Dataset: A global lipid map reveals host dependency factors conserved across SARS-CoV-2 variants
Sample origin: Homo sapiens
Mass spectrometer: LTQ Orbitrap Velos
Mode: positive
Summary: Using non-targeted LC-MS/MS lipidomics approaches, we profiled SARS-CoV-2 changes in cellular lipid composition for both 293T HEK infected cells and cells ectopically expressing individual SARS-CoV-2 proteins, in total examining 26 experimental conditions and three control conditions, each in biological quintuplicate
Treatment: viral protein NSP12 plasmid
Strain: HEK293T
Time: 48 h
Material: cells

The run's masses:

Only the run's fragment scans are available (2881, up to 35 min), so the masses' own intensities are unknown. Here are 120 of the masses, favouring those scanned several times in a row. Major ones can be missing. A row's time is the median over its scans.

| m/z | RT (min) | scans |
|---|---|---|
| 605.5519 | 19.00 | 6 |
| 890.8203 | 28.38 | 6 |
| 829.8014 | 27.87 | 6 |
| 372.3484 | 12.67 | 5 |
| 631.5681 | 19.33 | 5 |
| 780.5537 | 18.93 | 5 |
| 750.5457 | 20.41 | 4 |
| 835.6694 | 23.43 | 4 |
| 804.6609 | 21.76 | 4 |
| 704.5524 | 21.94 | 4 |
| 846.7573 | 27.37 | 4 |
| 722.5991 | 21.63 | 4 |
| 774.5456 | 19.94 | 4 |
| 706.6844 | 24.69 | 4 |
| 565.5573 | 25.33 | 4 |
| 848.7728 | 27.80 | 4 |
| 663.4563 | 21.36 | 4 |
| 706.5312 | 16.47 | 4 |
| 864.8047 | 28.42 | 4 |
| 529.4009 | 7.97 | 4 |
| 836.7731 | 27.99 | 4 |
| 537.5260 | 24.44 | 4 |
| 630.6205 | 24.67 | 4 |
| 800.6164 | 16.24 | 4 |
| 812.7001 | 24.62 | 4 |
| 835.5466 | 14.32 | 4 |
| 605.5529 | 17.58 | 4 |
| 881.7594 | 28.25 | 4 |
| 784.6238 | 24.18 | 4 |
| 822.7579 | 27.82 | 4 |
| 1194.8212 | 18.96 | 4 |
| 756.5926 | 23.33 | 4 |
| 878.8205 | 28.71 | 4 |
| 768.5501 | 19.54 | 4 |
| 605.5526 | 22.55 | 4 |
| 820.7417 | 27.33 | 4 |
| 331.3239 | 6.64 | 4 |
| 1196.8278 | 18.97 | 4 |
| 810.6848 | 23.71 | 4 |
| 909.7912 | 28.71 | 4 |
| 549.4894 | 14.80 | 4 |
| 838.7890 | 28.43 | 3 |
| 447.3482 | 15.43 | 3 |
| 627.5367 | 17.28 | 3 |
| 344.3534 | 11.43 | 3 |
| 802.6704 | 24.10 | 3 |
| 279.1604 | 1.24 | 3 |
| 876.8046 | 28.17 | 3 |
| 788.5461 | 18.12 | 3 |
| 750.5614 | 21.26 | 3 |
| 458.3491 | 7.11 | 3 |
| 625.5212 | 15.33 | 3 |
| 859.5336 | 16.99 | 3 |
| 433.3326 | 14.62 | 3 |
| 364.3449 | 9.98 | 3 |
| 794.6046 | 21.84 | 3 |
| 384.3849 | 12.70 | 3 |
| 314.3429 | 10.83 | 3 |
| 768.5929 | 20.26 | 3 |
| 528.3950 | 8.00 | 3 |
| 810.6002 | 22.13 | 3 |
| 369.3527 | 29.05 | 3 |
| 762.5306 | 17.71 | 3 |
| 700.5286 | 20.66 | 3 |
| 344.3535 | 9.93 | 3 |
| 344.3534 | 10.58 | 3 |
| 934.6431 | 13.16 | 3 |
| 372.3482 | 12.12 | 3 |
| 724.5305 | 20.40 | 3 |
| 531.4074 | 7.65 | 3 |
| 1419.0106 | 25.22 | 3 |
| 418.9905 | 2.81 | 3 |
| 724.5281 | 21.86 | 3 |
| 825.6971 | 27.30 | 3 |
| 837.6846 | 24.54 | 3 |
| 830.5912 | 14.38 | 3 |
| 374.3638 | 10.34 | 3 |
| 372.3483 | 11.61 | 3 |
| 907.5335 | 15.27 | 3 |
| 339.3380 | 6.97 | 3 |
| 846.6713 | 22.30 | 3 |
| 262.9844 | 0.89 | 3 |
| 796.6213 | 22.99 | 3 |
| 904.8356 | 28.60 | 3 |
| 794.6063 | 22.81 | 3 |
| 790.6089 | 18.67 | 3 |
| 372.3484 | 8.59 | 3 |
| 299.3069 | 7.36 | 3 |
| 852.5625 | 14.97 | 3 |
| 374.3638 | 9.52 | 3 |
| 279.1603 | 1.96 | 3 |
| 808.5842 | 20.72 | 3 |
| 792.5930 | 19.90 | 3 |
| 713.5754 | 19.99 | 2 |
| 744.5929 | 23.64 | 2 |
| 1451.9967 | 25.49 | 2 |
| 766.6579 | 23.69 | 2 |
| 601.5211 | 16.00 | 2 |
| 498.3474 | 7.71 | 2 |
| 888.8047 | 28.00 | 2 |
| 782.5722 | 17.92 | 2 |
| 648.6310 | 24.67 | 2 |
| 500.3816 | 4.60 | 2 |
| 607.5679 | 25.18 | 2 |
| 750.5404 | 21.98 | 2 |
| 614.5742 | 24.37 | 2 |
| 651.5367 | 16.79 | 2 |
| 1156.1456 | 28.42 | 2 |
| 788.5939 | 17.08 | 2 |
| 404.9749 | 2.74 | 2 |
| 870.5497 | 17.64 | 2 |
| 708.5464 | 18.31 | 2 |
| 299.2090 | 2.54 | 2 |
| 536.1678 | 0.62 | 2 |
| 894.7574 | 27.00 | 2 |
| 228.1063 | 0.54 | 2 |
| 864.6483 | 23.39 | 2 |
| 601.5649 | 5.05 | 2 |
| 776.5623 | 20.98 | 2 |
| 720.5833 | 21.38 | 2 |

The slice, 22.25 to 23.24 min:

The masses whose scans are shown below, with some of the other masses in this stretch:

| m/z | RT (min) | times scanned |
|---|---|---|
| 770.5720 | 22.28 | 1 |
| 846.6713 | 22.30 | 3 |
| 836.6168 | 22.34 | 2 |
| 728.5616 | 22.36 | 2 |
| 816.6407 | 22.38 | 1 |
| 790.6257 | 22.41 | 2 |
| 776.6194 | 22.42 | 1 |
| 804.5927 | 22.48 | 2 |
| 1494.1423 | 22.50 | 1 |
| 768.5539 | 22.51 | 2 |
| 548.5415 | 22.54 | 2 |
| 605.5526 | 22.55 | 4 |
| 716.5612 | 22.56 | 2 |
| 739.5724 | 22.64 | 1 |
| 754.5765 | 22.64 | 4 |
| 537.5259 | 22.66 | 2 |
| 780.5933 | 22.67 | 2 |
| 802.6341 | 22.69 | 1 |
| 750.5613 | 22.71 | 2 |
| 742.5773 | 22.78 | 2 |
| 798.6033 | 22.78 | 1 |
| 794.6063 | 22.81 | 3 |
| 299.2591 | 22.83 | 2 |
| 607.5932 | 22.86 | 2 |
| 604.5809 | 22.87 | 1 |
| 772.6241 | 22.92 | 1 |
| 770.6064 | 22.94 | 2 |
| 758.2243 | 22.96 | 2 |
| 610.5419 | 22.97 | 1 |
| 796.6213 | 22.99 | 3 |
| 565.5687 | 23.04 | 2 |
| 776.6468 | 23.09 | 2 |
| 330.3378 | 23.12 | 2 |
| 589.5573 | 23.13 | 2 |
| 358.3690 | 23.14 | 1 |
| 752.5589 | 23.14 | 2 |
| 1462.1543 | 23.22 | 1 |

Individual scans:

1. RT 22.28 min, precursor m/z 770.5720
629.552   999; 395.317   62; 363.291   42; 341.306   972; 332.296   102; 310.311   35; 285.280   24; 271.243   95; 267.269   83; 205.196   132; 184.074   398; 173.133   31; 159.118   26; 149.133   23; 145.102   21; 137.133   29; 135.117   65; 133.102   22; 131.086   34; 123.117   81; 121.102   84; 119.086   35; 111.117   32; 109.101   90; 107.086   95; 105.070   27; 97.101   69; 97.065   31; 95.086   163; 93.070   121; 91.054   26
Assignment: Ion formula C43H81NO8P+; adduct and structure open. Likely class: Glycerophospholipids.
Annotated peaks: 93.070 C7H9+; 95.086 C7H11+; 97.101 C7H13+; 107.086 C8H11+; 109.101 C8H13+; 121.102 C9H13+; 123.117 C9H15+; 135.117 C10H15+; 184.074 C5H15NO4P+; 205.196 C15H25+; 267.269 C18H35O+; 271.243 C20H31+; 332.296 C22H38NO+; 341.306 C21H41O3+; 363.291 C23H39O3+; 395.317 C24H43O4+; 629.552 C41H73O4+

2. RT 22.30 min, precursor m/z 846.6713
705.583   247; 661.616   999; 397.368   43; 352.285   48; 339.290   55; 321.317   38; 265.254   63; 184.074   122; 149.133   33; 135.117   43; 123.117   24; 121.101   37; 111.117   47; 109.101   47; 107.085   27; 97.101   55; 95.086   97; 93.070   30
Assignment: Fragments with one fitting formula: 97.101 C7H13+, 95.086 C7H11+.

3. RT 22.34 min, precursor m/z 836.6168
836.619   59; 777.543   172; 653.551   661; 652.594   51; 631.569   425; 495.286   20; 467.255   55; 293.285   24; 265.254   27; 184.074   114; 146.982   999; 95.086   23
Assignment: Likely formula C46H88NO8P ([M+Na]+, ion C46H88NNaO8P+). Likely class: Glycerophospholipids. A better scan would help confirm this.
Annotated peaks: 146.982 C2H5NaO4P+; 467.255 C23H41NaO6P+; 631.569 C41H75O4+; 777.543 C43H79NaO8P+ (C3H9N lost); 836.619 precursor

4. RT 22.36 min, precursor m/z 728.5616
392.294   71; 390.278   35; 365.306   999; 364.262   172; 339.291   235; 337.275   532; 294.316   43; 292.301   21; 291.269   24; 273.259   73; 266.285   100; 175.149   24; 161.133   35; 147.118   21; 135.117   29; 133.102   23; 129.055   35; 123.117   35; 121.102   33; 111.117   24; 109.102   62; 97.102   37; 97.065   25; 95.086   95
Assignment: Likely formula C41H78NO7P ([M+H]+, ion C41H79NO7P+). Likely class: Glycerophospholipids.
Annotated peaks: 95.086 C7H11+; 109.102 C8H13+; 266.285 C18H36N+; 273.259 C20H33+; 294.316 C20H40N+; 337.275 C21H37O3+; 339.291 C21H39O3+; 364.262 C18H39NO4P+; 365.306 C23H41O3+; 392.294 C20H43NO4P+

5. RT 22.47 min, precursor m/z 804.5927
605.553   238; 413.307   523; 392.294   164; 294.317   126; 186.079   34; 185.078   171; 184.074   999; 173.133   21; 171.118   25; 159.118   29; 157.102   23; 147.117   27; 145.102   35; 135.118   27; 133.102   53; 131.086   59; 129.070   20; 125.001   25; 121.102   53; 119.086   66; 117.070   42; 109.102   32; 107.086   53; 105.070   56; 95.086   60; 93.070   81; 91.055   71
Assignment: Ion formula C47H83NO7P+; adduct and structure open. Likely class: Glycerophospholipids.
Annotated peaks: 91.055 C7H7+; 93.070 C7H9+; 95.086 C7H11+; 105.070 C8H9+; 107.086 C8H11+; 117.070 C9H9+; 119.086 C9H11+; 121.102 C9H13+; 131.086 C10H11+; 133.102 C10H13+; 184.074 C5H15NO4P+; 294.317 C20H40N+; 392.294 C20H43NO4P+; 413.307 C27H41O3+; 605.553 C39H73O4+

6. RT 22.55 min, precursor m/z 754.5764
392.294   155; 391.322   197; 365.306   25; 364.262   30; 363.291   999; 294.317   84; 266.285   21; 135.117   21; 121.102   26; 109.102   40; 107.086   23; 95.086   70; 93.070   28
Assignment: Ion formula C43H81NO7P+; adduct and structure open. Likely class: Glycerophospholipids.
Annotated peaks: 95.086 C7H11+; 294.317 C20H40N+; 363.291 C23H39O3+; 391.322 C25H43O3+; 392.294 C20H43NO4P+

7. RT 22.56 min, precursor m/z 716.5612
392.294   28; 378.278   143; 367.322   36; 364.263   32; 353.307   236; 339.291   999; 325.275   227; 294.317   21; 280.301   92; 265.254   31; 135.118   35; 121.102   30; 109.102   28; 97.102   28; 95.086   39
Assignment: Likely formula C40H78NO7P ([M+H]+, ion C40H79NO7P+).
Annotated peaks: 280.301 C19H38N+; 325.275 C20H37O3+; 339.291 C21H39O3+; 353.307 C22H41O3+; 378.278 C19H41NO4P+

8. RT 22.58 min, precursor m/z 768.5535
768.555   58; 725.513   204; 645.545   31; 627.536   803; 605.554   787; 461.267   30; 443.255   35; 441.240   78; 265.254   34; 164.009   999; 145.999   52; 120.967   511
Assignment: Lipid PE 36:1 (C41H80NO8P, [M+Na]+); chains and positions are not fixed.
Annotated peaks: 145.999 C2H6NNaO3P+; 164.009 C2H8NNaO4P+; 441.240 C21H39NaO6P+; 605.554 C39H73O4+; 627.536 C39H72NaO4+; 725.513 C39H75NaO8P+ (C2H5N lost); 768.555 precursor

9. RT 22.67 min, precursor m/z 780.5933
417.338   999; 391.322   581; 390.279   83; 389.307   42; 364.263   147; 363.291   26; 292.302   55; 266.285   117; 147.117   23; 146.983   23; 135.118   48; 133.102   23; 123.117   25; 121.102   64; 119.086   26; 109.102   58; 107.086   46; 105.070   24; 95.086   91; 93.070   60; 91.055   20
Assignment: Ion formula C45H83NO7P+; adduct and structure open. Likely class: Glycerophospholipids.
Annotated peaks: 93.070 C7H9+; 95.086 C7H11+; 107.086 C8H11+; 109.102 C8H13+; 121.102 C9H13+; 135.118 C10H15+; 266.285 C18H36N+; 292.302 C20H38N+; 364.263 C18H39NO4P+; 389.307 C25H41O3+; 390.279 C20H41NO4P+; 391.322 C25H43O3+; 417.338 C27H45O3+

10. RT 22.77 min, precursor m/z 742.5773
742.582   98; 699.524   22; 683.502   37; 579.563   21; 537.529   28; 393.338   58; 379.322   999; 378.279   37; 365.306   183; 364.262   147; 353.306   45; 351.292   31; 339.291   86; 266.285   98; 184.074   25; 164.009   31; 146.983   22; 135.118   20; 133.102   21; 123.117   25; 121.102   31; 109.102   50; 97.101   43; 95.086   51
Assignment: Likely formula C42H80NO7P ([M+H]+, ion C42H81NO7P+). Likely class: Glycerophospholipids.
Annotated peaks: 95.086 C7H11+; 97.101 C7H13+; 109.102 C8H13+; 266.285 C18H36N+; 339.291 C21H39O3+; 353.306 C22H41O3+; 364.262 C18H39NO4P+; 365.306 C23H41O3+; 379.322 C24H43O3+; 393.338 C25H45O3+; 742.582 precursor

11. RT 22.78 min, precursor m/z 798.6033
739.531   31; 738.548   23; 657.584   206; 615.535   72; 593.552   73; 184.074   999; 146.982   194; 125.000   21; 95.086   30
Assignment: Ion formula C45H85NO8P+; adduct and structure open. Likely class: Glycerophospholipids.
Annotated peaks: 184.074 C5H15NO4P+; 593.552 C38H73O4+; 657.584 C43H77O4+

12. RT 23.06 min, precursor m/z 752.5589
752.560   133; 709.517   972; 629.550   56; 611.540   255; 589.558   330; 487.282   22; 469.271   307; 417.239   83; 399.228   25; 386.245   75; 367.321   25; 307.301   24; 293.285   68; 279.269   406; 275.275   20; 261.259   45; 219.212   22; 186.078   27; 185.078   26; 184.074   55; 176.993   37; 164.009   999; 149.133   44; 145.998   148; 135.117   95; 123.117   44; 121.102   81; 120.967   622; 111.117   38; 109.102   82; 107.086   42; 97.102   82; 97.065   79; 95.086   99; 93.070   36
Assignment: Best ion formula, uncertain: C41H80NNaO7P+. Likely class: Glycerophospholipids. A better scan would help confirm this.
Annotated peaks: 95.086 C7H11+; 97.065 C6H9O+; 97.102 C7H13+; 107.086 C8H11+; 109.102 C8H13+; 121.102 C9H13+; 123.117 C9H15+; 135.117 C10H15+; 145.998 C2H6NNaO3P+; 149.133 C11H17+; 164.009 C2H8NNaO4P+; 261.259 C19H33+; 279.269 C19H35O+; 293.285 C20H37O+; 386.245 C18H38NNaO4P+; 417.239 C19H39NaO6P+; 469.271 C23H43NaO6P+; 589.558 C39H73O3+; 611.540 C39H72NaO3+; 629.550 C39H74NaO4+; 709.517 C39H75NaO7P+ (C2H5N lost); 752.560 precursor

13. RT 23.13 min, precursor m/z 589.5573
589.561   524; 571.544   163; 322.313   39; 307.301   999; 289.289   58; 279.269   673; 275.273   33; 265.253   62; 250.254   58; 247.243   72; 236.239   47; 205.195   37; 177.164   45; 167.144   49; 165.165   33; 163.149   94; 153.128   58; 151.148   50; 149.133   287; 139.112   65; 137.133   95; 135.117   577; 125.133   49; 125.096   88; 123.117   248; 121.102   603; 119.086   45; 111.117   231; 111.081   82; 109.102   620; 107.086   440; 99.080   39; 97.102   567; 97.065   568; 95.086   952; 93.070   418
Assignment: Ion formula C39H73O3+; adduct and structure open.
Annotated peaks: 93.070 C7H9+; 95.086 C7H11+; 97.065 C6H9O+; 97.102 C7H13+; 107.086 C8H11+; 109.102 C8H13+; 111.081 C7H11O+; 111.117 C8H15+; 119.086 C9H11+; 121.102 C9H13+; 123.117 C9H15+; 125.096 C8H13O+; 125.133 C9H17+; 135.117 C10H15+; 137.133 C10H17+; 139.112 C9H15O+; 149.133 C11H17+; 151.148 C11H19+; 153.128 C10H17O+; 163.149 C12H19+; 167.144 C11H19O+; 177.164 C13H21+; 247.243 C18H31+; 265.253 C18H33O+; 279.269 C19H35O+; 289.289 C21H37+; 307.301 C21H39O+; 589.561 precursor

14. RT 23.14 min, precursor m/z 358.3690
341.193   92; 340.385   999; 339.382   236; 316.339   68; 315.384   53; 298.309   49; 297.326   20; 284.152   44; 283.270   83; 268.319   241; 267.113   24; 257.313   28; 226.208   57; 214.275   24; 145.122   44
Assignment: Best ion formula, uncertain: C22H48NO2+.

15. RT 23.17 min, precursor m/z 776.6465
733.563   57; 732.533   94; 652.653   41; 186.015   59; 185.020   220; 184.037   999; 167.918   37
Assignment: Tentatively the lipid PC O-36:1 (C44H88NO7P, [M+H]+). What was isolated is the M+2 isotope of that ion.

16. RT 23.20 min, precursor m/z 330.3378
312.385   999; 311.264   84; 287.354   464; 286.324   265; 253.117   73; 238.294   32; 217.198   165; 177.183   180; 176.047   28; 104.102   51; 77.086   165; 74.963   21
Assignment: Best ion formula, uncertain: C20H44NO2+. Some main peaks are unassigned, so the spectrum may be mixed.

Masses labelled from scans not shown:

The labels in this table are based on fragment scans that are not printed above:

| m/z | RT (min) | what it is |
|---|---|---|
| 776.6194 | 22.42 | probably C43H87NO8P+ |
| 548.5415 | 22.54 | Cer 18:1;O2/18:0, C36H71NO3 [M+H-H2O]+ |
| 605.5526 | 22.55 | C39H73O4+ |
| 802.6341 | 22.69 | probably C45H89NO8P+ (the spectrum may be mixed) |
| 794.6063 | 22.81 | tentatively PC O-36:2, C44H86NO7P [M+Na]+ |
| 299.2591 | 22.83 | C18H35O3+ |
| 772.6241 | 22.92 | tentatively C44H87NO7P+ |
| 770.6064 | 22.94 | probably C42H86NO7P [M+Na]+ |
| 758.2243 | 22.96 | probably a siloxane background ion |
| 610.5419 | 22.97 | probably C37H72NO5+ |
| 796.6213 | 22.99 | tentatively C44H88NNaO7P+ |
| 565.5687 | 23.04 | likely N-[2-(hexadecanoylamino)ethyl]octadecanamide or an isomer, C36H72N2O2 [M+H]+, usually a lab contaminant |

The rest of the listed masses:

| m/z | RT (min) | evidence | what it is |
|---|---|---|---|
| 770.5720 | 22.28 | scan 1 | C43H81NO8P+ |
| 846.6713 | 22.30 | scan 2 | no label |
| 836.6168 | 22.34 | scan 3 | probably C46H88NO8P [M+Na]+ |
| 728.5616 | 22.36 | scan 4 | probably C41H78NO7P [M+H]+ |
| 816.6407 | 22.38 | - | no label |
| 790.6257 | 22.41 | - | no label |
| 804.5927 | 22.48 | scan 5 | C47H83NO7P+ |
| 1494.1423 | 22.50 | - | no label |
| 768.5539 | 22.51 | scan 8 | PE 36:1, C41H80NO8P [M+Na]+ |
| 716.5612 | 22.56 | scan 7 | probably C40H78NO7P [M+H]+ |
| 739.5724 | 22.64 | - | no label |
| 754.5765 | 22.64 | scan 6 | C43H81NO7P+ |
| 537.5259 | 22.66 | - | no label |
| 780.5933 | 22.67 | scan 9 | C45H83NO7P+ |
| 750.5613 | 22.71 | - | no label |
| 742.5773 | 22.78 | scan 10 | probably C42H80NO7P [M+H]+ |
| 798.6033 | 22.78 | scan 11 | C45H85NO8P+ |
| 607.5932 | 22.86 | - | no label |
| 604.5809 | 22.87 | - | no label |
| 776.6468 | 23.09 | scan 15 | perhaps an isotope peak of C44H89NO7P+ |
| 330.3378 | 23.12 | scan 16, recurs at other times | tentatively C20H44NO2+ (the spectrum may be mixed) (perhaps background, or a peak's tail) |
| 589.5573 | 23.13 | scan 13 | C39H73O3+ |
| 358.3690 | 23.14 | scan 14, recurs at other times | tentatively C22H48NO2+ (perhaps background, or a peak's tail) |
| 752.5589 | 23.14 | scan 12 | tentatively C41H80NNaO7P+ |
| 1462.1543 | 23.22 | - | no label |